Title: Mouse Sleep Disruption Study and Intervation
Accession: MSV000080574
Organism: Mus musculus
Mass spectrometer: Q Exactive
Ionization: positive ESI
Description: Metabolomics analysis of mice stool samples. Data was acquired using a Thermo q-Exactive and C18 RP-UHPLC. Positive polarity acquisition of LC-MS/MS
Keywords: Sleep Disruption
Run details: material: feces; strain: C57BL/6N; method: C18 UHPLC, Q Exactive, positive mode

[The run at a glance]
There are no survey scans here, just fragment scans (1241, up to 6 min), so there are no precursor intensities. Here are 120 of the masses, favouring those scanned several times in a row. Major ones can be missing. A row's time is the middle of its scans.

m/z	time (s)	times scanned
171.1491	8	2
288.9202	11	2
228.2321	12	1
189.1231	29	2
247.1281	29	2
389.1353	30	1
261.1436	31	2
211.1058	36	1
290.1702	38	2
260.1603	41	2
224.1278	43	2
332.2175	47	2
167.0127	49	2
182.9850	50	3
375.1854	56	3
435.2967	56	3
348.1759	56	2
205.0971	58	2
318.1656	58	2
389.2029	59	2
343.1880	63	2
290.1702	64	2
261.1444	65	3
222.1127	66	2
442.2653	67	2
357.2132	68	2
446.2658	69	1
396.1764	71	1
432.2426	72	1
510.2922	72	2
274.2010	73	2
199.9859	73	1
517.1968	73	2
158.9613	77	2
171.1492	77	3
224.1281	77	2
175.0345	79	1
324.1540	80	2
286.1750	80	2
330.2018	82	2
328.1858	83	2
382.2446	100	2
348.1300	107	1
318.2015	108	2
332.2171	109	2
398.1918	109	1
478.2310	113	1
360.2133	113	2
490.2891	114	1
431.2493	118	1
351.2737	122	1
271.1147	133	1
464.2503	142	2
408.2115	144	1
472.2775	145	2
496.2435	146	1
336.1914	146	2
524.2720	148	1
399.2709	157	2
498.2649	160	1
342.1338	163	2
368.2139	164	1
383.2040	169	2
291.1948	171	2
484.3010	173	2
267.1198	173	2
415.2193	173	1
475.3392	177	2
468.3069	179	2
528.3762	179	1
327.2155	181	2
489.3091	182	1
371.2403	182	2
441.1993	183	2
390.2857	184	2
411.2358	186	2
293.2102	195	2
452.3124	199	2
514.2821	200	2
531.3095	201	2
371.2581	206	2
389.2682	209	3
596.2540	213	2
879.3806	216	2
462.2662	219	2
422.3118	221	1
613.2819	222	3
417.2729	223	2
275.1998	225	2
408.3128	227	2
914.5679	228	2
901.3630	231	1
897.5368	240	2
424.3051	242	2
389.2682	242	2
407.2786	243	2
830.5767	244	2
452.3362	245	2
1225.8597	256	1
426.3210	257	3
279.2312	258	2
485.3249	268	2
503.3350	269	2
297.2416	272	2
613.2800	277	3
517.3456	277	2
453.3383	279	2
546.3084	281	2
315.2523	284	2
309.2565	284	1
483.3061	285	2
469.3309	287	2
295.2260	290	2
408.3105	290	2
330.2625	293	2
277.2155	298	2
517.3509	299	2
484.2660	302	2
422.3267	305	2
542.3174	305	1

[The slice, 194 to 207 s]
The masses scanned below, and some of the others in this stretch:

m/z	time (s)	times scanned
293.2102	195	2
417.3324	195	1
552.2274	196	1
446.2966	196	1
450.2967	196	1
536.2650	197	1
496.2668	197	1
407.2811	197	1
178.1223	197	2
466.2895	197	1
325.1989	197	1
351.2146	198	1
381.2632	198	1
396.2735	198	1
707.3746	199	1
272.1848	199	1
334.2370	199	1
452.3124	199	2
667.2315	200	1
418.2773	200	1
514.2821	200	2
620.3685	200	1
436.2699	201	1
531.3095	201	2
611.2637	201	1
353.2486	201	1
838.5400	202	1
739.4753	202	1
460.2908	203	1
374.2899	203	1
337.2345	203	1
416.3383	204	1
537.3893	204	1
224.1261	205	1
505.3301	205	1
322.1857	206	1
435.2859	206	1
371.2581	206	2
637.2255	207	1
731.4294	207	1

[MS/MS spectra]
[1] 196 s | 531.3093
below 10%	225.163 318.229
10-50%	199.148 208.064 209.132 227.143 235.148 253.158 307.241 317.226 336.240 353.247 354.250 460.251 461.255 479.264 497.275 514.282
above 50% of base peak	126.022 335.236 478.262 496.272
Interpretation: Ion formula probably C26H47N2O7S+. Estimated probability 0.67. Class: Steroids and steroid derivatives.
Peak assignments:
- m/z 126.022 C2H8NO3S+
- m/z 199.148 C15H19+
- m/z 208.064 C7H14NO4S+
- m/z 225.163 C17H21+
- m/z 227.143 C16H19O+
- m/z 460.251 C26H38NO4S+
- m/z 478.262 C26H40NO5S+ loss of 2 H2O + NH3
- m/z 496.272 C26H42NO6S+ loss of H2O + NH3
- m/z 514.282 C26H44NO7S+ loss of NH3
Candidates for C26H43NO7S [M+NH4]+, with the chance of each:
- CC(CCC(=O)NCCS(=O)(=O)O)C1CCC2C3C(=O)C(O)C4CC(O)CCC4(C)C3CCC12C (in silico), p=14%
- something else, p=86%

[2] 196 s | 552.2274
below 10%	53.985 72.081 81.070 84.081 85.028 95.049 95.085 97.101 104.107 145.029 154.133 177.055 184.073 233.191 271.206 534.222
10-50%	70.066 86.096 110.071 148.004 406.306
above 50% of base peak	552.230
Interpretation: Low-mass fragments fit 154.133 C8H16N3+, 104.107 C5H14NO+, 97.101 C7H13+, 95.085 C7H11+, 95.049 C6H7O+, 86.096 C5H12N+, 85.028 C4H5O2+, 84.081 C5H10N+, 81.070 C6H9+, 72.081 C4H10N+, 70.066 C4H8N+. Formula: undetermined. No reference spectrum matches.

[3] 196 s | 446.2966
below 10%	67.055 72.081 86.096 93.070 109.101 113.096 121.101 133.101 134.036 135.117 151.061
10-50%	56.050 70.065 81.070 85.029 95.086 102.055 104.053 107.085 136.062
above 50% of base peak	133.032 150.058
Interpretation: Low-mass fragments fit 135.117 C10H15+, 133.101 C10H13+, 121.101 C9H13+, 109.101 C8H13+, 107.085 C8H11+, 102.055 C4H8NO2+, 95.086 C7H11+, 93.070 C7H9+, 86.096 C5H12N+, 85.029 C4H5O2+, 81.070 C6H9+, 72.081 C4H10N+, 70.065 C4H8N+, 67.055 C5H7+, 56.050 C3H6N+. Formula: undetermined. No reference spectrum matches.

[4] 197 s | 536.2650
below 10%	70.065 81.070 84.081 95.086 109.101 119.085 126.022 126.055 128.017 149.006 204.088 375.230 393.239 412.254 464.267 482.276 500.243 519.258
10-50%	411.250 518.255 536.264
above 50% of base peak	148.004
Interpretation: Tentatively CC(CCC(=O)NCCS(=O)(=O)O)C1CCC2C3C(O)CC4CC(O)CCC4(C)C3CC(=O)C12C or a related isomer (C26H43NO7S, [M+Na]+). Estimated probability 0.61. Class: Steroids and steroid derivatives.
Peak assignments:
- m/z 84.081 C5H10N+
- m/z 126.022 C2H8NO3S+
- m/z 411.250 C24H36NaO4+
- m/z 518.255 C26H41NNaO6S+ loss of H2O
- m/z 536.264 precursor

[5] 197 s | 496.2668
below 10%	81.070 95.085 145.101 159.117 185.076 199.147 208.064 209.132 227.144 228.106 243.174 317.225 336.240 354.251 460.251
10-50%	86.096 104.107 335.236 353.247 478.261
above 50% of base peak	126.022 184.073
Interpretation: Low-mass fragments fit 159.117 C12H15+, 145.101 C11H13+, 104.107 C5H14NO+, 95.085 C7H11+, 86.096 C5H12N+, 81.070 C6H9+. Formula: undetermined. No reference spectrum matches.

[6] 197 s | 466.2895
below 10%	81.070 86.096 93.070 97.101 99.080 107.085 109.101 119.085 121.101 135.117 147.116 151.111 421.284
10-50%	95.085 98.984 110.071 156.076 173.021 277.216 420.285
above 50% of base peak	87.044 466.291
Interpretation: Mass differences fit CH2O2 to 420.285. Low-mass fragments fit 156.076 C6H10N3O2+, 147.116 C11H15+, 135.117 C10H15+, 121.101 C9H13+, 119.085 C9H11+, 110.071 C5H8N3+, 109.101 C8H13+, 107.085 C8H11+, 97.101 C7H13+, 95.085 C7H11+, 93.070 C7H9+, 87.044 C4H7O2+, 86.096 C5H12N+, 81.070 C6H9+. Formula: undetermined. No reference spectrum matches.

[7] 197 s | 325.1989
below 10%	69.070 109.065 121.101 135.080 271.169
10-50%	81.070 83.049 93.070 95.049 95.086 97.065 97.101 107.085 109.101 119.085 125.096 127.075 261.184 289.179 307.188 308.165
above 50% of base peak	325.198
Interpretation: Mass differences fit H2O to 307.188, 2 H2O to 289.179, CH2O2 + H2O to 261.184. Low-mass fragments fit 121.101 C9H13+, 119.085 C9H11+, 109.101 C8H13+, 109.065 C7H9O+, 107.085 C8H11+, 97.101 C7H13+, 95.086 C7H11+, 95.049 C6H7O+, 93.070 C7H9+, 83.049 C5H7O+, 81.070 C6H9+, 69.070 C5H9+. Formula: undetermined. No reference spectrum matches.

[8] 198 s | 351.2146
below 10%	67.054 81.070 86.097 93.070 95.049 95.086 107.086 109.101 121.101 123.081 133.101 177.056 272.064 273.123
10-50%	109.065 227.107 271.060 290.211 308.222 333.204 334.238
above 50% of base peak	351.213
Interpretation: Mass differences fit H2O to 333.204. Low-mass fragments fit 133.101 C10H13+, 123.081 C8H11O+, 121.101 C9H13+, 109.101 C8H13+, 107.086 C8H11+, 95.086 C7H11+, 95.049 C6H7O+, 93.070 C7H9+, 86.097 C5H12N+, 81.070 C6H9+, 67.054 C5H7+. Formula: undetermined. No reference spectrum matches.

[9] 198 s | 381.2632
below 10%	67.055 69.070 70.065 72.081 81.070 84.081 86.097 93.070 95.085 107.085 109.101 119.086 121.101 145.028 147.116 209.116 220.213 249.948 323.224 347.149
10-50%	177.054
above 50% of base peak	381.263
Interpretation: Low-mass fragments fit 147.116 C11H15+, 121.101 C9H13+, 119.086 C9H11+, 109.101 C8H13+, 107.085 C8H11+, 95.085 C7H11+, 93.070 C7H9+, 86.097 C5H12N+, 84.081 C5H10N+, 81.070 C6H9+, 72.081 C4H10N+, 70.065 C4H8N+, 69.070 C5H9+, 67.055 C5H7+. Formula: undetermined. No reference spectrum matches.

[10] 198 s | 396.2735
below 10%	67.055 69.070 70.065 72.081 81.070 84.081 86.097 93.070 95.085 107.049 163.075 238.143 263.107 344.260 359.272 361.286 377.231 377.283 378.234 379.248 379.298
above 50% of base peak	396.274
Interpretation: Ion formula probably C22H38NO5+. Estimated probability 0.69.
Peak assignments:
- m/z 67.055 C5H7+
- m/z 69.070 C5H9+
- m/z 81.070 C6H9+
- m/z 93.070 C7H9+
- m/z 95.085 C7H11+
- m/z 107.049 C7H7O+
- m/z 163.075 C10H11O2+
- m/z 238.143 C13H20NO3+
- m/z 379.248 C22H35O5+ loss of NH3
- m/z 396.274 precursor

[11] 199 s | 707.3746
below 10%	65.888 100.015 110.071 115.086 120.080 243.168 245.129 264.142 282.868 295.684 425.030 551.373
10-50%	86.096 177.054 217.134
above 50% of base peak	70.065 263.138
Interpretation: Low-mass fragments fit 120.080 C8H10N+, 86.096 C5H12N+, 70.065 C4H8N+. Formula: undetermined. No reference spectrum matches.

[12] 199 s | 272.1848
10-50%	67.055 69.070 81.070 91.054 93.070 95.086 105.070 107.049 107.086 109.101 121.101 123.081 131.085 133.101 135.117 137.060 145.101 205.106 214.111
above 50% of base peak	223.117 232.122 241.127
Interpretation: C14H26NO4+; most likely C14H22O4 as [M+NH4]+. No structure assigned. Estimated probability 0.75.
Peak assignments:
- m/z 67.055 C5H7+
- m/z 69.070 C5H9+
- m/z 81.070 C6H9+
- m/z 91.054 C7H7+
- m/z 93.070 C7H9+
- m/z 95.086 C7H11+
- m/z 105.070 C8H9+
- m/z 107.049 C7H7O+
- m/z 107.086 C8H11+
- m/z 109.101 C8H13+
- m/z 121.101 C9H13+
- m/z 123.081 C8H11O+
- m/z 131.085 C10H11+
- m/z 133.101 C10H13+
- m/z 135.117 C10H15+
- m/z 137.060 C8H9O2+
- m/z 145.101 C11H13+

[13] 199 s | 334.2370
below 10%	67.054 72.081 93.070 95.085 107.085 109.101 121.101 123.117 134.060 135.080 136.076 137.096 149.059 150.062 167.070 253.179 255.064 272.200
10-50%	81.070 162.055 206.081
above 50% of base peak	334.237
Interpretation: Composition C20H32NO3+; not identified further. Estimated probability 0.97.
Peak assignments:
- m/z 67.054 C5H7+
- m/z 72.081 C4H10N+
- m/z 81.070 C6H9+
- m/z 93.070 C7H9+
- m/z 95.085 C7H11+
- m/z 107.085 C8H11+
- m/z 109.101 C8H13+
- m/z 121.101 C9H13+
- m/z 123.117 C9H15+
- m/z 134.060 C8H8NO+
- m/z 135.080 C9H11O+
- m/z 136.076 C8H10NO+
- m/z 137.096 C9H13O+
- m/z 149.059 C9H9O2+
- m/z 162.055 C9H8NO2+
- m/z 167.070 C9H11O3+
- m/z 206.081 C11H12NO3+
- m/z 253.179 C15H25O3+ loss of C5H7N
- m/z 272.200 C18H26NO+ loss of C2H6O2
- m/z 334.237 precursor

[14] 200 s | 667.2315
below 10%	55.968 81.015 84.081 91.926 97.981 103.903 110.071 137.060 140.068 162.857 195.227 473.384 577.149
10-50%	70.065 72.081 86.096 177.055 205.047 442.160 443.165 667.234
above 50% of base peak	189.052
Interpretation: Low-mass fragments fit 137.060 C8H9O2+, 110.071 C5H8N3+, 86.096 C5H12N+, 84.081 C5H10N+, 72.081 C4H10N+, 70.065 C4H8N+. Formula: undetermined. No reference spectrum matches.

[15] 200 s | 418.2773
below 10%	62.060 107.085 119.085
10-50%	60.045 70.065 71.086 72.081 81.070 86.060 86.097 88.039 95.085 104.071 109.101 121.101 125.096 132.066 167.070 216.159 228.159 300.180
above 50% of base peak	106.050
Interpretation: Ion formula probably C21H40NO7+. This scan alone may not settle the call. Estimated probability 0.52.
Peak assignments:
- m/z 60.045 C2H6NO+
- m/z 62.060 C2H8NO+
- m/z 70.065 C4H8N+
- m/z 71.086 C5H11+
- m/z 72.081 C4H10N+
- m/z 81.070 C6H9+
- m/z 86.060 C4H8NO+
- m/z 86.097 C5H12N+
- m/z 88.039 C3H6NO2+
- m/z 95.085 C7H11+
- m/z 104.071 C4H10NO2+
- m/z 106.050 C3H8NO3+
- m/z 107.085 C8H11+
- m/z 109.101 C8H13+
- m/z 119.085 C9H11+
- m/z 121.101 C9H13+
- m/z 125.096 C8H13O+
- m/z 132.066 C5H10NO3+
- m/z 167.070 C9H11O3+
- m/z 216.159 C11H22NO3+
- m/z 228.159 C12H22NO3+
- m/z 300.180 C15H26NO5+

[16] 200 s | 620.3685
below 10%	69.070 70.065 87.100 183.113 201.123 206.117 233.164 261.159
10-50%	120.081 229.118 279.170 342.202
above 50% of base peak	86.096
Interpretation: C31H50N5O8+; most likely C31H49N5O8 as [M+H]+. No structure assigned. Estimated probability 0.98. Class: Carboxylic acids and derivatives.
Peak assignments:
- m/z 86.096 C5H12N+
- m/z 120.081 C8H10N+
- m/z 183.113 C9H15N2O2+
- m/z 201.123 C9H17N2O3+
- m/z 229.118 C10H17N2O4+
- m/z 233.164 C14H21N2O+
- m/z 261.159 C15H21N2O2+
- m/z 279.170 C15H23N2O3+
- m/z 342.202 C16H28N3O5+

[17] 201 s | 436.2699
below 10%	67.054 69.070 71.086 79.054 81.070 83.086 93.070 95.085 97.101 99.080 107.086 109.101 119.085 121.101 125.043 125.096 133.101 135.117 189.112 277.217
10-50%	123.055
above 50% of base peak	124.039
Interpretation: Low-mass fragments fit 97.101 C7H13+, 81.070 C6H9+, 71.086 C5H11+, 67.054 C5H7+. Formula: undetermined. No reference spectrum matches.

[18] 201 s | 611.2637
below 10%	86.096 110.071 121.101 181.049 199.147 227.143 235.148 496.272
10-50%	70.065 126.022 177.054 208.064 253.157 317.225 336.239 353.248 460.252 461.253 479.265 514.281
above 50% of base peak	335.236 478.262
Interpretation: C26H47N2O10S2+; most likely C26H43NO10S2 as [M+NH4]+. No structure assigned. Estimated probability 0.81.
Peak assignments:
- m/z 70.065 C4H8N+
- m/z 86.096 C5H12N+
- m/z 121.101 C9H13+
- m/z 126.022 C2H8NO3S+
- m/z 177.054 C10H9O3+
- m/z 181.049 C9H9O4+
- m/z 199.147 C15H19+
- m/z 208.064 C7H14NO4S+
- m/z 227.143 C16H19O+
- m/z 460.252 C22H38NO9+
- m/z 478.262 C22H40NO10+
- m/z 514.281 C26H44NO7S+ loss of H3NO3S

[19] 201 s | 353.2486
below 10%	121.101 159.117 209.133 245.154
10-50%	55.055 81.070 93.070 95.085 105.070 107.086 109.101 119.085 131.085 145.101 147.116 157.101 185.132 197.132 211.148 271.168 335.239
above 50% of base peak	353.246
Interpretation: Mass differences fit H2O to 335.239. Low-mass fragments fit 159.117 C12H15+, 157.101 C12H13+, 147.116 C11H15+, 145.101 C11H13+, 131.085 C10H11+, 121.101 C9H13+, 119.085 C9H11+, 109.101 C8H13+, 107.086 C8H11+, 105.070 C8H9+, 95.085 C7H11+, 93.070 C7H9+, 81.070 C6H9+, 55.055 C4H7+. Formula: undetermined. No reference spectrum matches.

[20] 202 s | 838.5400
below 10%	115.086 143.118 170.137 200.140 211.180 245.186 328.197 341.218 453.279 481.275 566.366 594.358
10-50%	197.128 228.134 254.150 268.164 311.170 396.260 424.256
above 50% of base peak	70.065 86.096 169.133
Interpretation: Low-mass fragments fit 143.118 C7H15N2O+, 115.086 C5H11N2O+, 86.096 C5H12N+, 70.065 C4H8N+. Formula: undetermined. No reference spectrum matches.

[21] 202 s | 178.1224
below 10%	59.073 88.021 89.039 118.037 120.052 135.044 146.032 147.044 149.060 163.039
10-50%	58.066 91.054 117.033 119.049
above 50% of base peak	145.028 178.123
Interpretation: C11H16NO+; most likely C11H16NO as [M]+. No structure assigned. Estimated probability 0.83.
Peak assignments:
- m/z 58.066 C3H8N+
- m/z 89.039 C7H5+ loss of C4H11NO
- m/z 91.054 C7H7+ loss of C4H9NO
- m/z 119.049 C8H7O+ loss of C3H9N
- m/z 178.123 precursor
Candidates for C11H16NO [M]+, with the chance of each:
- (3-formylphenyl)methyl-trimethylazanium, C[N+](C)(C)Cc1cccc(C=O)c1, p=22%
- trimethyl(phenacyl)azanium, C[N+](C)(C)CC(=O)c1ccccc1, p=17%
- (2-formylphenyl)methyl-trimethylazanium, C[N+](C)(C)Cc1ccccc1C=O, p=10%
- (4-formylphenyl)methyl-trimethylazanium, C[N+](C)(C)Cc1ccc(C=O)cc1, p=4%
- something else, p=47%

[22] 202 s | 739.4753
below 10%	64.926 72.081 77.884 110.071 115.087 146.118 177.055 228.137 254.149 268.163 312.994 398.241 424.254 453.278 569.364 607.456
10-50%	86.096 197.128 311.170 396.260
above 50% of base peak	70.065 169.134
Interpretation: Low-mass fragments fit 169.134 C9H17N2O+, 146.118 C7H16NO2+, 86.096 C5H12N+, 70.065 C4H8N+. Formula: undetermined. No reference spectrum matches.

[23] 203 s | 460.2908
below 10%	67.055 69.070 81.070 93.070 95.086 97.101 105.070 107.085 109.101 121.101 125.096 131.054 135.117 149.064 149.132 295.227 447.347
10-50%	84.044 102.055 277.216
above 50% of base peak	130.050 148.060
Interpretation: C23H42NO8+; most likely C23H41NO8 as [M+H]+. No structure assigned. Estimated probability 0.94. Class: Carboxylic acids and derivatives.
Peak assignments:
- m/z 81.070 C6H9+
- m/z 84.044 C4H6NO+
- m/z 95.086 C7H11+
- m/z 102.055 C4H8NO2+
- m/z 107.085 C8H11+
- m/z 109.101 C8H13+
- m/z 121.101 C9H13+
- m/z 130.050 C5H8NO3+
- m/z 148.060 C5H10NO4+
- m/z 277.216 C18H29O2+
- m/z 295.227 C18H31O3+

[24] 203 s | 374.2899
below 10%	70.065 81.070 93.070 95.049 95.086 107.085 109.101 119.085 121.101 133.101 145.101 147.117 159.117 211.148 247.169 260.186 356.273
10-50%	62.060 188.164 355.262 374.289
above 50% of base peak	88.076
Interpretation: C20H40NO5+; most likely C20H39NO5 as [M+H]+. No structure assigned. This scan alone may not settle the call. Estimated probability 0.78.
Peak assignments:
- m/z 62.060 C2H8NO+
- m/z 70.065 C4H8N+
- m/z 81.070 C6H9+
- m/z 88.076 C4H10NO+
- m/z 93.070 C7H9+
- m/z 95.049 C6H7O+
- m/z 95.086 C7H11+
- m/z 107.085 C8H11+
- m/z 109.101 C8H13+
- m/z 119.085 C9H11+
- m/z 121.101 C9H13+
- m/z 133.101 C10H13+
- m/z 145.101 C11H13+
- m/z 147.117 C11H15+
- m/z 159.117 C12H15+
- m/z 188.164 C10H22NO2+
- m/z 260.186 C13H26NO4+
- m/z 374.289 precursor

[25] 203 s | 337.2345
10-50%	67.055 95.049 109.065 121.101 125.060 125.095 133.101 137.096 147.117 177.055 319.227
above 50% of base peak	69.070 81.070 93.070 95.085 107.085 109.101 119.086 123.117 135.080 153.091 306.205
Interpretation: Low-mass fragments fit 137.096 C9H13O+, 133.101 C10H13+, 125.060 C7H9O2+, 123.117 C9H15+, 121.101 C9H13+, 119.086 C9H11+, 109.101 C8H13+, 107.085 C8H11+, 95.085 C7H11+, 93.070 C7H9+, 81.070 C6H9+, 69.070 C5H9+, 67.055 C5H7+. Formula candidates: C18H34NaO4+, score 0.12. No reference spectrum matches.

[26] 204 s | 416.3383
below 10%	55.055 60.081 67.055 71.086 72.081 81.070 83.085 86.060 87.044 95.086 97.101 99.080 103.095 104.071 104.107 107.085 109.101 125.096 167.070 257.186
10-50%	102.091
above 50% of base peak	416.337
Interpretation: Ion formula probably C23H46NO5+. Estimated probability 0.85.
Peak assignments:
- m/z 55.055 C4H7+
- m/z 60.081 C3H10N+
- m/z 67.055 C5H7+
- m/z 71.086 C5H11+
- m/z 72.081 C4H10N+
- m/z 81.070 C6H9+
- m/z 83.085 C6H11+
- m/z 86.060 C4H8NO+
- m/z 87.044 C4H7O2+
- m/z 95.086 C7H11+
- m/z 97.101 C7H13+
- m/z 99.080 C6H11O+
- m/z 102.091 C5H12NO+
- m/z 104.071 C4H10NO2+
- m/z 104.107 C5H14NO+
- m/z 107.085 C8H11+
- m/z 109.101 C8H13+
- m/z 125.096 C8H13O+
- m/z 167.070 C9H11O3+
- m/z 416.337 precursor

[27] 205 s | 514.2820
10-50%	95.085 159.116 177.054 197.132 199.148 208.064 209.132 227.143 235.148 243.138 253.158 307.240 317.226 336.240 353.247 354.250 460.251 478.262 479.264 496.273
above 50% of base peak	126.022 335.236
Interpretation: Elutes with scan 4, and the two masses fit one molecule, C26H43NO7S, as [M+Na]+ there and [M+H]+ here. From this scan alone: Tentatively 7-oxo-taurodeoxycholate, CC(CCC(=O)NCCS(=O)(=O)O)C1CCC2C3C(=O)CC4CC(O)CCC4(C)C3CC(O)C12C (C26H43NO7S, [M+H]+). Estimated probability 0.52. Class: Steroids and steroid derivatives.
Peak assignments:
- m/z 95.085 C7H11+
- m/z 126.022 C2H8NO3S+
- m/z 159.116 C12H15+
- m/z 177.054 C10H9O3+
- m/z 197.132 C15H17+
- m/z 199.148 C15H19+
- m/z 208.064 C7H14NO4S+
- m/z 209.132 C16H17+
- m/z 227.143 C16H19O+
- m/z 235.148 C18H19+
- m/z 243.138 C16H19O2+
- m/z 253.158 C18H21O+
- m/z 307.240 C23H31+
- m/z 317.226 C24H29+
- m/z 335.236 C24H31O+
- m/z 353.247 C24H33O2+
- m/z 460.251 C26H38NO4S+ loss of 3 H2O
- m/z 478.262 C26H40NO5S+ loss of 2 H2O
- m/z 496.273 C26H42NO6S+ loss of H2O
Candidates for C26H43NO7S [M+H]+, with the chance of each:
- 7-oxo-taurodeoxycholate, CC(CCC(=O)NCCS(=O)(=O)O)C1CCC2C3C(=O)CC4CC(O)CCC4(C)C3CC(O)C12C, p=52%
- something else, p=48%

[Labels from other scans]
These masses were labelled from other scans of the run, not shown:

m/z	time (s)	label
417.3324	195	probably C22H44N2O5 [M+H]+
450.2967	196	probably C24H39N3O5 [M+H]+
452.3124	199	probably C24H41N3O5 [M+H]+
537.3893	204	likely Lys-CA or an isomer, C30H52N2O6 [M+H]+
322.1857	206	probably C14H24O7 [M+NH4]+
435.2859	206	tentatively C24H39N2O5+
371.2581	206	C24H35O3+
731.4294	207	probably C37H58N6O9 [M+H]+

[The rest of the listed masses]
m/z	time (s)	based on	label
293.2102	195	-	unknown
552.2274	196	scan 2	unknown
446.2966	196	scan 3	unknown
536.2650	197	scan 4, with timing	tentatively CC(CCC(=O)NCCS(=O)(=O)O)C1CCC2C3C(O)CC4CC(O)CCC4(C)C3CC(=O)C12C or an isomer, C26H43NO7S [M+Na]+, though it may just be [M+Na]+ of the molecule that gives 514.2821 (tentatively 7-oxo-taurodeoxycholate)
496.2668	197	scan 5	unknown
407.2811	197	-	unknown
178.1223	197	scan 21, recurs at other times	probably C11H16NO [M]+ (perhaps background, or a peak's tail)
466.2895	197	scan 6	unknown
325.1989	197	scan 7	unknown
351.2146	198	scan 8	unknown
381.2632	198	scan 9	unknown
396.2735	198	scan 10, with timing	tentatively C22H38NO5+, though it may just be [M+Na]+ of the molecule that gives 374.2899 (C20H39NO5)
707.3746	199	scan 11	unknown
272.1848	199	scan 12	probably C14H22O4 [M+NH4]+
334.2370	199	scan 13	C20H32NO3+
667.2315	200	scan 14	unknown
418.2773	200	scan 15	tentatively C21H40NO7+
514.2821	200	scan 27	tentatively 7-oxo-taurodeoxycholate, C26H43NO7S [M+H]+
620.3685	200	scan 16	probably C31H49N5O8 [M+H]+
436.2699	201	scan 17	unknown
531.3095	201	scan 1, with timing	probably [M+NH4]+ of the molecule that gives 514.2821 (tentatively 7-oxo-taurodeoxycholate)
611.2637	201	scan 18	probably C26H43NO10S2 [M+NH4]+
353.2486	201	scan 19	unknown
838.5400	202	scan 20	unknown
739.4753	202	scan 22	unknown
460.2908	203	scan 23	probably C23H41NO8 [M+H]+
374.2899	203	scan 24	probably C20H39NO5 [M+H]+
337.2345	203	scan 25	unknown
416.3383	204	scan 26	tentatively C23H46NO5+
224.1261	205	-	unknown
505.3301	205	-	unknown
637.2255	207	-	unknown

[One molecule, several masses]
- At 200 s, 2 masses probably come from one molecule, tentatively 7-oxo-taurodeoxycholate (C26H43NO7S): 514.2821 [M+H]+ and 531.3095 [M+NH4]+.